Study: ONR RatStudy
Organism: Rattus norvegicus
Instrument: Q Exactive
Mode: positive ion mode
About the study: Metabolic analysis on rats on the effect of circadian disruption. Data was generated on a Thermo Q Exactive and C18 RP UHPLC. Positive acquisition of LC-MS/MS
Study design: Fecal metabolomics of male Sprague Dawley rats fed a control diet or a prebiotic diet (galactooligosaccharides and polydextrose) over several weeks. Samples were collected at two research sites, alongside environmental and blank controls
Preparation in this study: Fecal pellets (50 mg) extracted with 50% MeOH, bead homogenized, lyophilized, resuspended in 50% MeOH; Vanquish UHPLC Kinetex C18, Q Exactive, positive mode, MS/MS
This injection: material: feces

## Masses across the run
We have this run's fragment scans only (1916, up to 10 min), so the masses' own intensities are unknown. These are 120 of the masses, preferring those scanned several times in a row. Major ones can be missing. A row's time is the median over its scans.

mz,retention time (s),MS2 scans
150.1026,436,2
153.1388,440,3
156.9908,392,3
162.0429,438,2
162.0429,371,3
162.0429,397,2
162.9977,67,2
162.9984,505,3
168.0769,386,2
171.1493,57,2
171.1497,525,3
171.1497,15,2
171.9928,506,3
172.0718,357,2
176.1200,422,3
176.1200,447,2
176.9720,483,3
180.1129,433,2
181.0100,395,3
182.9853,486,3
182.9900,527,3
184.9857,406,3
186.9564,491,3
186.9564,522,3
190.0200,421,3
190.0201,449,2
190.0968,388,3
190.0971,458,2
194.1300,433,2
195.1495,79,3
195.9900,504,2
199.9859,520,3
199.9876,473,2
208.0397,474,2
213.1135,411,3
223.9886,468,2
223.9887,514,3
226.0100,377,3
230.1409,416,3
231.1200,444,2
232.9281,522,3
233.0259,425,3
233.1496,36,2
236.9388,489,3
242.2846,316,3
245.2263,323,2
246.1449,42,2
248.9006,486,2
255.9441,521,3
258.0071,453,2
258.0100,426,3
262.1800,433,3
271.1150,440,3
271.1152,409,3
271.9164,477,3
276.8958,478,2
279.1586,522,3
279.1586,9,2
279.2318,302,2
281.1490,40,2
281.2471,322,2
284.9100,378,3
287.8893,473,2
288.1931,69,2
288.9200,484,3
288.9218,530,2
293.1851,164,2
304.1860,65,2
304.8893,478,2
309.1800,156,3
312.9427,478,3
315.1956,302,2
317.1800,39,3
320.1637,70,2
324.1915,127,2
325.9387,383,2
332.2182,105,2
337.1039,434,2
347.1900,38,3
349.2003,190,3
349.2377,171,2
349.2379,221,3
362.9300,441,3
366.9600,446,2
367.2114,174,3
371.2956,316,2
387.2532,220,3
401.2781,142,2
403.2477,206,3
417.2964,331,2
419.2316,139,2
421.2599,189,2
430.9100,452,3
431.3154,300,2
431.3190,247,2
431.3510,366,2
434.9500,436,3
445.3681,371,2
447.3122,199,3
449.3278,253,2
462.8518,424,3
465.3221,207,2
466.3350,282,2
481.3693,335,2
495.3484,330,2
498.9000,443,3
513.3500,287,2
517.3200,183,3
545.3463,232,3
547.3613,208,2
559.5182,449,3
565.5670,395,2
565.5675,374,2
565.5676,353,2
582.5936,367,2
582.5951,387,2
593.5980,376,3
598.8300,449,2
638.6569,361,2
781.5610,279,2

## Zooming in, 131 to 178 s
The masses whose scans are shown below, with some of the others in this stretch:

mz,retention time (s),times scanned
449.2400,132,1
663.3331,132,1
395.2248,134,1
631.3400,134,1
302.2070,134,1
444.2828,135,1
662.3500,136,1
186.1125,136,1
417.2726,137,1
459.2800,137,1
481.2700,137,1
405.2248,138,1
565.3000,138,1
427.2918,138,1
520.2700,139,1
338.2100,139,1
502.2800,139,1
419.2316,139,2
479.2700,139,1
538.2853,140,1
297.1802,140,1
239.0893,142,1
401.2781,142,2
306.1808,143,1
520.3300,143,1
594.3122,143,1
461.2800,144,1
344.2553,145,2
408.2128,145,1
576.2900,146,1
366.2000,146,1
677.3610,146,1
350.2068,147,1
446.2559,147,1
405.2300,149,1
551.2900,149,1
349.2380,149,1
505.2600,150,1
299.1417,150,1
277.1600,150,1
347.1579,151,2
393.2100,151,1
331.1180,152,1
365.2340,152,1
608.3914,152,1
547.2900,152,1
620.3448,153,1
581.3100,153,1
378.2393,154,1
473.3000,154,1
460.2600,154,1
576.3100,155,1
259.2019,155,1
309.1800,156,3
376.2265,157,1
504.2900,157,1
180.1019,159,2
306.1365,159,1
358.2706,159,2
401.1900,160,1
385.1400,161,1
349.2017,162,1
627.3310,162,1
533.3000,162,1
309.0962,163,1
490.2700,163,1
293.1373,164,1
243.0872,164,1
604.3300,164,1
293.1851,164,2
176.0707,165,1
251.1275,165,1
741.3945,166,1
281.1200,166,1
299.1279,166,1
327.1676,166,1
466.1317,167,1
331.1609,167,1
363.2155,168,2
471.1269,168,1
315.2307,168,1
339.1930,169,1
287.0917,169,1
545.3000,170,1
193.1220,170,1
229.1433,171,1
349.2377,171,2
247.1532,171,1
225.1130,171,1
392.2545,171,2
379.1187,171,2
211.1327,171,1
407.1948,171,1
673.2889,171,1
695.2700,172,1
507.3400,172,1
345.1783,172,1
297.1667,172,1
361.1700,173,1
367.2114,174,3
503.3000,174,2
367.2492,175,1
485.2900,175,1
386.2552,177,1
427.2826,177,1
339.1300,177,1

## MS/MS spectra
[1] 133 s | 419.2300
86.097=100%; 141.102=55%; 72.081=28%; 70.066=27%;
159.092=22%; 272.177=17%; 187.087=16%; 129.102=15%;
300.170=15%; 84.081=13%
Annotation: Likely formula C21H30N4O5 ([M+H]+, ion C21H31N4O5+).
Annotated peaks:
  70.066 = C4H8N+
  72.081 = C4H10N+
  84.081 = C5H10N+
  86.097 = C5H12N+
  129.102 = C6H13N2O+
  141.102 = C7H13N2O+
  159.092 = C10H11N2+
  187.087 = C11H11N2O+
  300.170 = C17H22N3O2+
Ranked candidates for C21H30N4O5 [M+H]+:
  CCC(C)C(N)C(=O)NC(Cc1c[nH]c2ccccc12)C(=O)NC(C(=O)O)C(C)O (0.06)
  CC(C)CC(N)C(=O)NC(Cc1c[nH]c2ccccc12)C(=O)NC(C(=O)O)C(C)O (0.05)
  something else (0.89)

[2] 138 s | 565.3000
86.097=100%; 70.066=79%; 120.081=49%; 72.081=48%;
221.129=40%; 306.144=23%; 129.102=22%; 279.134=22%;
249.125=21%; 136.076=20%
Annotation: By mass alone: 120.081 C8H10N+, 86.097 C5H12N+, 72.081 C4H10N+, 70.066 C4H8N+. Commonly read as 120.081 (phenylalanine immonium), 86.097 (leucine or isoleucine immonium), 70.066 (proline immonium), though other structures fit. Formula: undetermined. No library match.

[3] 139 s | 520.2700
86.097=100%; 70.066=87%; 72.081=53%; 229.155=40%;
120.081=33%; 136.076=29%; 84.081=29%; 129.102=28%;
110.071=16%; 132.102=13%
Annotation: By mass alone: 120.081 C8H10N+, 86.097 C5H12N+, 84.081 C5H10N+, 72.081 C4H10N+, 70.066 C4H8N+. Commonly read as 120.081 (phenylalanine immonium), 86.097 (leucine or isoleucine immonium), 84.081 (lysine or pipecolate immonium), though other structures fit. Formula: undetermined. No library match.

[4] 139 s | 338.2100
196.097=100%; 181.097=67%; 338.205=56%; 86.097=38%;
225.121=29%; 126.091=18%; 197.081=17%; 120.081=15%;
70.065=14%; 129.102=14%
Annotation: By mass alone: 120.081 C8H10N+, 86.097 C5H12N+, 70.065 C4H8N+. Commonly read as 86.097 (leucine or isoleucine immonium), though other structures fit. Formula: undetermined. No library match.

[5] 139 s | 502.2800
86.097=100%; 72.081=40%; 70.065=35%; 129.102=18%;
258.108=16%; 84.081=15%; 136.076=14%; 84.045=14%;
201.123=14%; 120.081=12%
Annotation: By mass alone: 120.081 C8H10N+, 86.097 C5H12N+, 84.081 C5H10N+, 84.045 C4H6NO+, 72.081 C4H10N+, 70.065 C4H8N+. Commonly read as 86.097 (leucine or isoleucine immonium), 70.065 (proline immonium), though other structures fit. Formula: undetermined. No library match.

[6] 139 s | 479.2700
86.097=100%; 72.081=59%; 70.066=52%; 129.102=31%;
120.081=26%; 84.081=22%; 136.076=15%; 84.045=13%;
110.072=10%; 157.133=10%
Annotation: Ion formula probably C20H39N4O9+. Another ion of the same compound would help confirm this.
Annotated peaks:
  70.066 = C4H8N+
  72.081 = C4H10N+
  84.045 = C4H6NO+
  84.081 = C5H10N+
  86.097 = C5H12N+
  110.072 = C5H8N3+
  120.081 = C8H10N+
  129.102 = C6H13N2O+
  136.076 = C8H10NO+
  157.133 = C8H17N2O+

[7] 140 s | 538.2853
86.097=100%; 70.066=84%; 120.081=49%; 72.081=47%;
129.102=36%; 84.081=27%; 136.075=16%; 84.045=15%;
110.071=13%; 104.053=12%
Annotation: Ion formula probably C25H40N5O8+. Another ion of the same compound would help confirm this.
Annotated peaks:
  70.066 = C4H8N+
  72.081 = C4H10N+
  84.045 = C4H6NO+
  84.081 = C5H10N+
  86.097 = C5H12N+
  110.071 = C5H8N3+
  120.081 = C8H10N+
  129.102 = C6H13N2O+
  136.075 = C8H10NO+

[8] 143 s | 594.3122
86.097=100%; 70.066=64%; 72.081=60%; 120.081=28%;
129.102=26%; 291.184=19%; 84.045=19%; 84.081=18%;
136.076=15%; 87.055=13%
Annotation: By mass alone: 120.081 C8H10N+, 87.055 C3H7N2O+, 86.097 C5H12N+, 84.081 C5H10N+, 84.045 C4H6NO+, 72.081 C4H10N+, 70.066 C4H8N+. Commonly read as 120.081 (phenylalanine immonium), 86.097 (leucine or isoleucine immonium), 84.081 (lysine or pipecolate immonium), though other structures fit. Formula: undetermined. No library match.

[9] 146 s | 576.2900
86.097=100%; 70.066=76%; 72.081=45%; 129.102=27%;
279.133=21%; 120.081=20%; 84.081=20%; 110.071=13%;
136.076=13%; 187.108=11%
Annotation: By mass alone: 120.081 C8H10N+, 110.071 C5H8N3+, 86.097 C5H12N+, 84.081 C5H10N+, 72.081 C4H10N+, 70.066 C4H8N+. Commonly read as 120.081 (phenylalanine immonium), 86.097 (leucine or isoleucine immonium), 84.081 (lysine or pipecolate immonium), though other structures fit. Formula: undetermined. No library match.

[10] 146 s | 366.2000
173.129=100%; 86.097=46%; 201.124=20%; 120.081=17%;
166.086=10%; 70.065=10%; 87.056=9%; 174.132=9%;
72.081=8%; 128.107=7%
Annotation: Likely formula C18H27N3O5 ([M+H]+, ion C18H28N3O5+).
Annotated peaks:
  70.065 = C4H8N+
  72.081 = C4H10N+
  86.097 = C5H12N+
  87.056 = C3H7N2O+
  120.081 = C8H10N+
  128.107 = C7H14NO+
  166.086 = C9H12NO2+
  173.129 = C8H17N2O2+
  201.124 = C9H17N2O3+
Ranked candidates for C18H27N3O5 [M+H]+:
  Ser-Ile-Phe, CCC(C)C(NC(=O)C(N)CO)C(=O)NC(Cc1ccccc1)C(=O)O (0.23)
  Ser-Leu-Phe, CC(C)CC(NC(=O)C(N)CO)C(=O)NC(Cc1ccccc1)C(=O)O (0.13)
  something else (0.64)

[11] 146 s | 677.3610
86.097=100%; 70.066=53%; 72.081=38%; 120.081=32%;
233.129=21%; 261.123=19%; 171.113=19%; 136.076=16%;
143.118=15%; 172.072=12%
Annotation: By mass alone: 143.118 C7H15N2O+, 120.081 C8H10N+, 86.097 C5H12N+, 72.081 C4H10N+, 70.066 C4H8N+. Commonly read as 120.081 (phenylalanine immonium), 86.097 (leucine or isoleucine immonium), 70.066 (proline immonium), though other structures fit. Formula: undetermined. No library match.

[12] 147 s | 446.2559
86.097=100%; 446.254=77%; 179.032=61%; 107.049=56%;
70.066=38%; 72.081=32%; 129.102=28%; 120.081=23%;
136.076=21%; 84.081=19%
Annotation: By mass alone: 120.081 C8H10N+, 86.097 C5H12N+, 84.081 C5H10N+, 72.081 C4H10N+, 70.066 C4H8N+. Commonly read as 120.081 (phenylalanine immonium), 86.097 (leucine or isoleucine immonium), 84.081 (lysine or pipecolate immonium), though other structures fit. Formula: undetermined. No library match.

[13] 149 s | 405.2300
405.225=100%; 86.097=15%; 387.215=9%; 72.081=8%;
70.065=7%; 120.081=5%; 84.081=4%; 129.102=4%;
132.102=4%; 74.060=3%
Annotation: By mass alone: 120.081 C8H10N+, 86.097 C5H12N+, 84.081 C5H10N+, 74.060 C3H8NO+, 72.081 C4H10N+, 70.065 C4H8N+. Commonly read as 120.081 (phenylalanine immonium), 86.097 (leucine or isoleucine immonium), 84.081 (lysine or pipecolate immonium), though other structures fit. Formula: undetermined. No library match.

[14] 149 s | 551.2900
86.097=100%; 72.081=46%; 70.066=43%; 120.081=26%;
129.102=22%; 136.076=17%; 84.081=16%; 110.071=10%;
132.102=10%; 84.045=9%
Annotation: By mass alone: 132.102 C6H14NO2+, 120.081 C8H10N+, 86.097 C5H12N+, 84.081 C5H10N+, 84.045 C4H6NO+, 72.081 C4H10N+, 70.066 C4H8N+. Commonly read as 120.081 (phenylalanine immonium), 86.097 (leucine or isoleucine immonium), 84.081 (lysine or pipecolate immonium), though other structures fit. Formula candidates: C33H40N2NaO4+ 0.25. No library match.

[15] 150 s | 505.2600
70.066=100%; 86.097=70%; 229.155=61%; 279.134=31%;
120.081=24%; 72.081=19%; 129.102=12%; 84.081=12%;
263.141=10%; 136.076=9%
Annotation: By mass alone: 120.081 C8H10N+, 86.097 C5H12N+, 84.081 C5H10N+, 72.081 C4H10N+, 70.066 C4H8N+. Commonly read as 120.081 (phenylalanine immonium), 86.097 (leucine or isoleucine immonium), 70.066 (proline immonium), though other structures fit. Formula: undetermined. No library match.

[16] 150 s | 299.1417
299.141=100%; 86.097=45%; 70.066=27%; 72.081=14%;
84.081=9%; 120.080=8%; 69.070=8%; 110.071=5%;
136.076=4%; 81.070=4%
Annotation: Likely formula C12H24N2O3S ([M+Na]+, ion C12H24N2NaO3S+). Another ion of the same compound would help confirm this.
Annotated peaks:
  69.070 = C5H9+
  70.066 = C4H8N+
  72.081 = C4H10N+
  81.070 = C6H9+
  84.081 = C5H10N+
  86.097 = C5H12N+
  120.080 = C8H10N+
  136.076 = C8H10NO+
  299.141 = precursor

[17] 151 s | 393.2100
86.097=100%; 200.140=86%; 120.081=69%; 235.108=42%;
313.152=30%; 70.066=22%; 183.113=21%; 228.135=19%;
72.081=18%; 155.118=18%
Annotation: By mass alone: 120.081 C8H10N+, 86.097 C5H12N+, 72.081 C4H10N+, 70.066 C4H8N+. Commonly read as 120.081 (phenylalanine immonium), 86.097 (leucine or isoleucine immonium), 70.066 (proline immonium), though other structures fit. Formula: undetermined. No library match.

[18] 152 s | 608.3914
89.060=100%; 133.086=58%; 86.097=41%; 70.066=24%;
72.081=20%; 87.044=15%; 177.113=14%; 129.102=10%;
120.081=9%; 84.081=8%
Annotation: By mass alone: 120.081 C8H10N+, 89.060 C4H9O2+, 87.044 C4H7O2+, 86.097 C5H12N+, 84.081 C5H10N+, 72.081 C4H10N+, 70.066 C4H8N+. Commonly read as 89.060 (polyethylene glycol unit), 86.097 (leucine or isoleucine immonium), 70.066 (proline immonium), though other structures fit. Formula candidates: C32H54N3O8+ 0.10. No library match.

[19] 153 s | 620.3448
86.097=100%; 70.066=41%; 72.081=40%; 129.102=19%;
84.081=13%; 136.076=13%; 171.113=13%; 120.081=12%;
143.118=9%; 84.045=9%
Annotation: By mass alone: 120.081 C8H10N+, 86.097 C5H12N+, 84.081 C5H10N+, 84.045 C4H6NO+, 72.081 C4H10N+, 70.066 C4H8N+. Commonly read as 86.097 (leucine or isoleucine immonium), 70.066 (proline immonium), though other structures fit. Formula: undetermined. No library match.

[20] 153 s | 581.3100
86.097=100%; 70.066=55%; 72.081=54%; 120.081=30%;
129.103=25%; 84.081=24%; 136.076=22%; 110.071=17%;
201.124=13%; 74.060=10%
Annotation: By mass alone: 136.076 C8H10NO+, 129.103 C6H13N2O+, 120.081 C8H10N+, 110.071 C5H8N3+, 86.097 C5H12N+, 84.081 C5H10N+, 74.060 C3H8NO+, 72.081 C4H10N+, 70.066 C4H8N+. Commonly read as 136.076 (tyrosine immonium), 120.081 (phenylalanine immonium), 110.071 (histidine immonium), though other structures fit. Formula: undetermined. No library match.

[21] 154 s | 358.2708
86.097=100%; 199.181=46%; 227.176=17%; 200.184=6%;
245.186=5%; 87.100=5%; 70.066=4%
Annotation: Likely formula C18H35N3O4 ([M+H]+, ion C18H36N3O4+).
Annotated peaks:
  70.066 = C4H8N+
  86.097 = C5H12N+
  199.181 = C11H23N2O+
  227.176 = C12H23N2O2+
  245.186 = C12H25N2O3+
Ranked candidates for C18H35N3O4 [M+H]+:
  Leu-leu-leu, CC(C)CC(N)C(=O)NC(CC(C)C)C(=O)NC(CC(C)C)C(=O)O (0.15)
  Ile-Ile-Ile, CCC(C)C(N)C(=O)NC(C(=O)NC(C(=O)O)C(C)CC)C(C)CC (0.04)
  something else (0.81)

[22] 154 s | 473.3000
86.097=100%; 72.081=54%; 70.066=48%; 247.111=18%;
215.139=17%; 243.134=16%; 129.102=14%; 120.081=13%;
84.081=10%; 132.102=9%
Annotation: Ion formula probably C22H41N4O7+.
Annotated peaks:
  70.066 = C4H8N+
  72.081 = C4H10N+
  84.081 = C5H10N+
  86.097 = C5H12N+
  120.081 = C8H10N+
  129.102 = C6H13N2O+
  132.102 = C6H14NO2+
  215.139 = C10H19N2O3+
  243.134 = C11H19N2O4+
  247.111 = C18H15O+

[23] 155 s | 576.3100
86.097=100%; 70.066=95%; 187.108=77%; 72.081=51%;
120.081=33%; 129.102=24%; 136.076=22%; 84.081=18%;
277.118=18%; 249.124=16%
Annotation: By mass alone: 120.081 C8H10N+, 86.097 C5H12N+, 84.081 C5H10N+, 72.081 C4H10N+, 70.066 C4H8N+. Commonly read as 120.081 (phenylalanine immonium), 86.097 (leucine or isoleucine immonium), 84.081 (lysine or pipecolate immonium), though other structures fit. Formula: undetermined. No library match.

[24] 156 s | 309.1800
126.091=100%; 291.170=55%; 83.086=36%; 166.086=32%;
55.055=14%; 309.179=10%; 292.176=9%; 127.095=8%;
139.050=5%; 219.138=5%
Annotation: Ion formula probably C16H25N2O4+. This scan alone may not settle the call.
Annotated peaks:
  55.055 = C4H7+
  83.086 = C6H11+
  126.091 = C7H12NO+
  139.050 = C6H7N2O2+
  166.086 = C9H12NO2+
  219.138 = C14H19O2+ loss of C2H6N2O2
  291.170 = C16H23N2O3+ loss of H2O
  309.179 = precursor
Ranked candidates for C16H24N2O4 [M+H]+:
  COC(=O)C(CC(C)C)NC(=O)C(N)Cc1ccc(O)cc1 (in silico) (0.12)
  something else (0.88)

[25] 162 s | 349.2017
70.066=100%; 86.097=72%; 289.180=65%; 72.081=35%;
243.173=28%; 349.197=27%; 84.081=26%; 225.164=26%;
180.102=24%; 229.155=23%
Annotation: Mass differences fit C2H4O2 to 289.180. By mass alone: 86.097 C5H12N+, 84.081 C5H10N+, 72.081 C4H10N+, 70.066 C4H8N+. Commonly read as 86.097 (leucine or isoleucine immonium), 84.081 (lysine or pipecolate immonium), 70.066 (proline immonium), though other structures fit. Formula: undetermined. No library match.

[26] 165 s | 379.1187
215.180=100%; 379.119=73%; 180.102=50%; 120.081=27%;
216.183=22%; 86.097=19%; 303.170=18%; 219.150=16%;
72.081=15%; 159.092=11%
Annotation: By mass alone: 159.092 C10H11N2+, 120.081 C8H10N+, 86.097 C5H12N+, 72.081 C4H10N+. Commonly read as 120.081 (phenylalanine immonium), 86.097 (leucine or isoleucine immonium), though other structures fit. Formula: undetermined. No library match.

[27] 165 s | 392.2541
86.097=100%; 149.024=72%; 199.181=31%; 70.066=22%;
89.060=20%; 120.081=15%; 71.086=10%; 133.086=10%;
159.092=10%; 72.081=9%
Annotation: Tentatively Leu-Leu-Phe, CC(C)CC(N)C(=O)NC(CC(C)C)C(=O)NC(Cc1ccccc1)C(=O)O or a related isomer (C21H33N3O4, [M+H]+). Likely class: Polypeptides.
Annotated peaks:
  70.066 = C4H8N+
  71.086 = C5H11+
  72.081 = C4H10N+
  86.097 = C5H12N+
  120.081 = C8H10N+
  149.024 = C8H5O3+
  159.092 = C10H11N2+
  199.181 = C11H23N2O+
Ranked candidates for C21H33N3O4 [M+H]+:
  Leu-Leu-Phe, CC(C)CC(N)C(=O)NC(CC(C)C)C(=O)NC(Cc1ccccc1)C(=O)O (0.10)
  Leu-Ile-Phe, CCC(C)C(NC(=O)C(N)CC(C)C)C(=O)NC(Cc1ccccc1)C(=O)O (0.04)
  something else (0.86)

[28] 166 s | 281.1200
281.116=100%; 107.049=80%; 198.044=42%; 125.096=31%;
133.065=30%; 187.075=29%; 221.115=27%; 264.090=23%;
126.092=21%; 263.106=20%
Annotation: Formula: undetermined. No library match.

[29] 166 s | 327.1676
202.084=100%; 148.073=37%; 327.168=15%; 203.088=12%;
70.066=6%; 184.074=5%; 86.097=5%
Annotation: Ion formula probably C17H24N2NaO3+.
Annotated peaks:
  70.066 = C4H8N+
  86.097 = C5H12N+
  148.073 = C7H11NNaO+
  202.084 = C10H13NNaO2+
  327.168 = precursor

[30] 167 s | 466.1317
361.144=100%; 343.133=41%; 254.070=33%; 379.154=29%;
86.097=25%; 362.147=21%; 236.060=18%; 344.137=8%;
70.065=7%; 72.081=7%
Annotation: By mass alone: 86.097 C5H12N+, 72.081 C4H10N+, 70.065 C4H8N+. Commonly read as 86.097 (leucine or isoleucine immonium), though other structures fit. Formula candidates: C17H28N3O8S2+ 0.15. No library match.

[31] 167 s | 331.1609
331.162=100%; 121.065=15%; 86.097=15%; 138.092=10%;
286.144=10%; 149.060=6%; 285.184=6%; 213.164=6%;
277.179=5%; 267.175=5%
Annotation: By mass alone: 86.097 C5H12N+. Commonly read as 86.097 (leucine or isoleucine immonium), though other structures fit. Formula: undetermined. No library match.

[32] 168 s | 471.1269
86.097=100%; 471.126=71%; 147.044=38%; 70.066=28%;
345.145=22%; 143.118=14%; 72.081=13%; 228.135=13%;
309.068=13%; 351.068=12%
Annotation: By mass alone: 86.097 C5H12N+, 72.081 C4H10N+, 70.066 C4H8N+. Commonly read as 86.097 (leucine or isoleucine immonium), 70.066 (proline immonium), though other structures fit. Formula: undetermined. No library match.

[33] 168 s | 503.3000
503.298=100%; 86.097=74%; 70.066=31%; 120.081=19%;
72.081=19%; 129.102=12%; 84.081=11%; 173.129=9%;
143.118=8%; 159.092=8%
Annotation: By mass alone: 159.092 C10H11N2+, 120.081 C8H10N+, 86.097 C5H12N+, 84.081 C5H10N+, 72.081 C4H10N+, 70.066 C4H8N+. Commonly read as 120.081 (phenylalanine immonium), 86.097 (leucine or isoleucine immonium), 70.066 (proline immonium), though other structures fit. Formula: undetermined. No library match.

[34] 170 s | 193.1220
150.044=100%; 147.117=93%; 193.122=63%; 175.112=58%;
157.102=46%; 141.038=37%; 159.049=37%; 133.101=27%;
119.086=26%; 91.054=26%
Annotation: The ion is C12H17O2+.
Annotated peaks:
  91.054 = C7H7+
  119.086 = C9H11+ loss of C3H6O2
  133.101 = C10H13+ loss of C2H4O2
  147.117 = C11H15+ loss of CH2O2
  157.102 = C12H13+ loss of 2 H2O
  175.112 = C12H15O+ loss of H2O
  193.122 = precursor

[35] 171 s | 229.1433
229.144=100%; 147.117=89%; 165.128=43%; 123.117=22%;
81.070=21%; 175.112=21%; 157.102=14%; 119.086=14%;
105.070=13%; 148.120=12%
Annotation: Tentative: FA 12:2;O2 (C12H20O4, [M+H]+).
Annotated peaks:
  81.070 = C6H9+
  105.070 = C8H9+
  119.086 = C9H11+
  123.117 = C9H15+
  147.117 = C11H15+
  157.102 = C12H13+
  165.128 = C11H17O+ loss of CH2O2 + H2O
  175.112 = C12H15O+ loss of 3 H2O
  229.144 = precursor

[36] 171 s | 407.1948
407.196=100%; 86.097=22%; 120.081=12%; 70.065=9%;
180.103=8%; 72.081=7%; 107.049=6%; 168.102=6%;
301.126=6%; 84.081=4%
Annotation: Ion formula probably C22H28N2NaO4+. Another ion of the same compound would help confirm this.
Annotated peaks:
  70.065 = C4H8N+
  72.081 = C4H10N+
  84.081 = C5H10N+
  86.097 = C5H12N+
  107.049 = C7H7O+
  120.081 = C8H10N+
  168.102 = C9H14NO2+
  180.103 = C10H14NO2+
  407.196 = precursor

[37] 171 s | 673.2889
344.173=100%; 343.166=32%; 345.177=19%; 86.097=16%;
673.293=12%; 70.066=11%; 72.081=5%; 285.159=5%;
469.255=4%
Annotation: By mass alone: 86.097 C5H12N+, 72.081 C4H10N+, 70.066 C4H8N+. Commonly read as 86.097 (leucine or isoleucine immonium), though other structures fit. Formula: undetermined. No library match.

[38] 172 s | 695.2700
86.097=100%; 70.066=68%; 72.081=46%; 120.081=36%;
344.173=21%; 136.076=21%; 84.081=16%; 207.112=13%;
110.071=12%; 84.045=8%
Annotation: By mass alone: 120.081 C8H10N+, 110.071 C5H8N3+, 86.097 C5H12N+, 84.081 C5H10N+, 84.045 C4H6NO+, 72.081 C4H10N+, 70.066 C4H8N+. Commonly read as 120.081 (phenylalanine immonium), 86.097 (leucine or isoleucine immonium), 84.081 (lysine or pipecolate immonium), though other structures fit. Formula: undetermined. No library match.

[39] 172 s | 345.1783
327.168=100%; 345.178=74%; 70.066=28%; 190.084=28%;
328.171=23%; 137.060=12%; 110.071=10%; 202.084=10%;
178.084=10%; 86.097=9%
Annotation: Mass differences fit H2O to 327.168. By mass alone: 86.097 C5H12N+, 70.066 C4H8N+. Commonly read as 70.066 (proline immonium), though other structures fit. Formula: undetermined. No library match.

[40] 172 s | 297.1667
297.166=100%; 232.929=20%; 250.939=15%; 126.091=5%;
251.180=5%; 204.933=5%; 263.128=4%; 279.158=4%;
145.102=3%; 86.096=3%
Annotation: Mass differences fit H2O to 279.158. By mass alone: 145.102 C11H13+, 86.096 C5H12N+. Formula: undetermined. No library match.

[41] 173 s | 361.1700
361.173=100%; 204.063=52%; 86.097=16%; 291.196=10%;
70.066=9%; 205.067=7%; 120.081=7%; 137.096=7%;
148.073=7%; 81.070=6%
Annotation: By mass alone: 120.081 C8H10N+, 86.097 C5H12N+, 81.070 C6H9+, 70.066 C4H8N+. Commonly read as 86.097 (leucine or isoleucine immonium), 70.066 (proline immonium), though other structures fit. Formula candidates: C18H25N4O2S+ 0.20. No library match.

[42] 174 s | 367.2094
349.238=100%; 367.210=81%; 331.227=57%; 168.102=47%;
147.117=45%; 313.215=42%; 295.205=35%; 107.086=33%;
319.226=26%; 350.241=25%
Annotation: Ion formula probably C20H31O6+. This scan alone may not settle the call.

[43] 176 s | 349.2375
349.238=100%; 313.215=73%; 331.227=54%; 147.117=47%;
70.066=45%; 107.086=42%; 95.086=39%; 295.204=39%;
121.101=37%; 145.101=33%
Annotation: Mass differences fit H2O to 331.227, 2 H2O to 313.215. By mass alone: 147.117 C11H15+, 145.101 C11H13+, 121.101 C9H13+, 107.086 C8H11+, 95.086 C7H11+, 70.066 C4H8N+. Commonly read as 70.066 (proline immonium), though other structures fit. Formula: undetermined. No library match.

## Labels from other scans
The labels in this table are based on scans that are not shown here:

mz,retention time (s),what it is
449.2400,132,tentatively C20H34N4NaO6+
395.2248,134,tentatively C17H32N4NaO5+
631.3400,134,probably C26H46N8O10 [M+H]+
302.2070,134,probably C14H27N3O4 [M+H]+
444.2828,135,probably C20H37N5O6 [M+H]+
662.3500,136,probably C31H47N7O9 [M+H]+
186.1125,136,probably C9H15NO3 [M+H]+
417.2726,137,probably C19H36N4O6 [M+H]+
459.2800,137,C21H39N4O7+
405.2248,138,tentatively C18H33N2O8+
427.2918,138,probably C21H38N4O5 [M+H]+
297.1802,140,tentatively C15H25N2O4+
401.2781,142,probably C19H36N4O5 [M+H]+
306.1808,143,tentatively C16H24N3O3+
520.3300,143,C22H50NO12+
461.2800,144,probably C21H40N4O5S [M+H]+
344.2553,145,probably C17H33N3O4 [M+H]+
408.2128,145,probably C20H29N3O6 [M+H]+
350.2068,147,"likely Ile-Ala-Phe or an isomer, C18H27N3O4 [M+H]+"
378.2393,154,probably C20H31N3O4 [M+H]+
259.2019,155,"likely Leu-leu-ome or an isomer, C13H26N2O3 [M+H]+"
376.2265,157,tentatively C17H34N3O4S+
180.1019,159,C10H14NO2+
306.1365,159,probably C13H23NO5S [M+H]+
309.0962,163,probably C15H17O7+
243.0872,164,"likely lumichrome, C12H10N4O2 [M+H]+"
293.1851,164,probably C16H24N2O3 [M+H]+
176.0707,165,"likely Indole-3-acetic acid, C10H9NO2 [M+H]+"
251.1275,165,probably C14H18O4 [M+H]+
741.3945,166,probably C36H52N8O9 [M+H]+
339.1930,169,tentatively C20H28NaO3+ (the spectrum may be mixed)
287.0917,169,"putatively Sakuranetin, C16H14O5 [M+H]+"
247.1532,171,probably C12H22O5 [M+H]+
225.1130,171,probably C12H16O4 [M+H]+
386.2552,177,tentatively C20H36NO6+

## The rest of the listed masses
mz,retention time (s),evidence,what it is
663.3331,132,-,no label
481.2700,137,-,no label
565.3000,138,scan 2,no label
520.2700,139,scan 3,no label
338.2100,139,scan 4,no label
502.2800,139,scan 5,no label
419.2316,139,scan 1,probably C21H30N4O5 [M+H]+
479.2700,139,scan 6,tentatively C20H39N4O9+
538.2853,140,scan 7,tentatively C25H40N5O8+
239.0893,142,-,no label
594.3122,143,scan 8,no label
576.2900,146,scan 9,no label
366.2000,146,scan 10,probably C18H27N3O5 [M+H]+
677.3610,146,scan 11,no label
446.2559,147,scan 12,no label
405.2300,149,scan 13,no label
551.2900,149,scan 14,no label
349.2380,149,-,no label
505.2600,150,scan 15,no label
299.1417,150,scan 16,probably C12H24N2O3S [M+Na]+
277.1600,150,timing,probably [M+H]+ of the molecule that gives 299.1417 (C12H24N2O3S)
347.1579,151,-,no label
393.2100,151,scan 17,no label
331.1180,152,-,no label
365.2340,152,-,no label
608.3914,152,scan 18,no label
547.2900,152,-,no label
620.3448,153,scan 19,no label
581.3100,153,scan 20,no label
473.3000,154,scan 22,tentatively C22H41N4O7+
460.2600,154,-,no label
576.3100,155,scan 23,no label
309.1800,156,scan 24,tentatively C16H25N2O4+
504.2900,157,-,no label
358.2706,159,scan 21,probably C18H35N3O4 [M+H]+
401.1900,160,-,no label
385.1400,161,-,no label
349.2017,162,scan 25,no label
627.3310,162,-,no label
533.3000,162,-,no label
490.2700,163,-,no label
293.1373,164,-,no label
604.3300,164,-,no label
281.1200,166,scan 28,no label
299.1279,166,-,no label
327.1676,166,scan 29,tentatively C17H24N2NaO3+
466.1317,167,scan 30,no label
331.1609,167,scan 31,no label
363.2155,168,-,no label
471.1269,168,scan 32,no label
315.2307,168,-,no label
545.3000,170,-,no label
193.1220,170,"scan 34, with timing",probably [M+H-2H2O]+ of the molecule that gives 229.1433 (tentatively FA 12:2;O2 or an isomer)
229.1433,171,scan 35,"tentatively FA 12:2;O2 or an isomer, C12H20O4 [M+H]+"
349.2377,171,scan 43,no label
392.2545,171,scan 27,"tentatively Leu-Leu-Phe or an isomer, C21H33N3O4 [M+H]+"
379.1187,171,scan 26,no label
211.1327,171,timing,probably [M+H-H2O]+ of the molecule that gives 229.1433 (tentatively FA 12:2;O2 or an isomer)
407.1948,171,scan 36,tentatively C22H28N2NaO4+
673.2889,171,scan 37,no label
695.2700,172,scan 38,no label
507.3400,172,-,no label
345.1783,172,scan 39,no label
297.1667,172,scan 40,no label
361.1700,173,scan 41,no label
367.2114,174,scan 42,tentatively C20H31O6+
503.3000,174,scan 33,no label
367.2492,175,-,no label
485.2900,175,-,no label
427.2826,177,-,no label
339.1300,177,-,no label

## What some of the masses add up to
- At 150 s, 2 masses probably come from one molecule, C12H24N2O3S: 299.1417 [M+Na]+ and 277.1600 [M+H]+.
- At 171 s, 3 masses probably come from one molecule, tentatively FA 12:2;O2 or an isomer (C12H20O4): 229.1433 [M+H]+, 211.1327 [M+H-H2O]+ and 193.1220 [M+H-2H2O]+.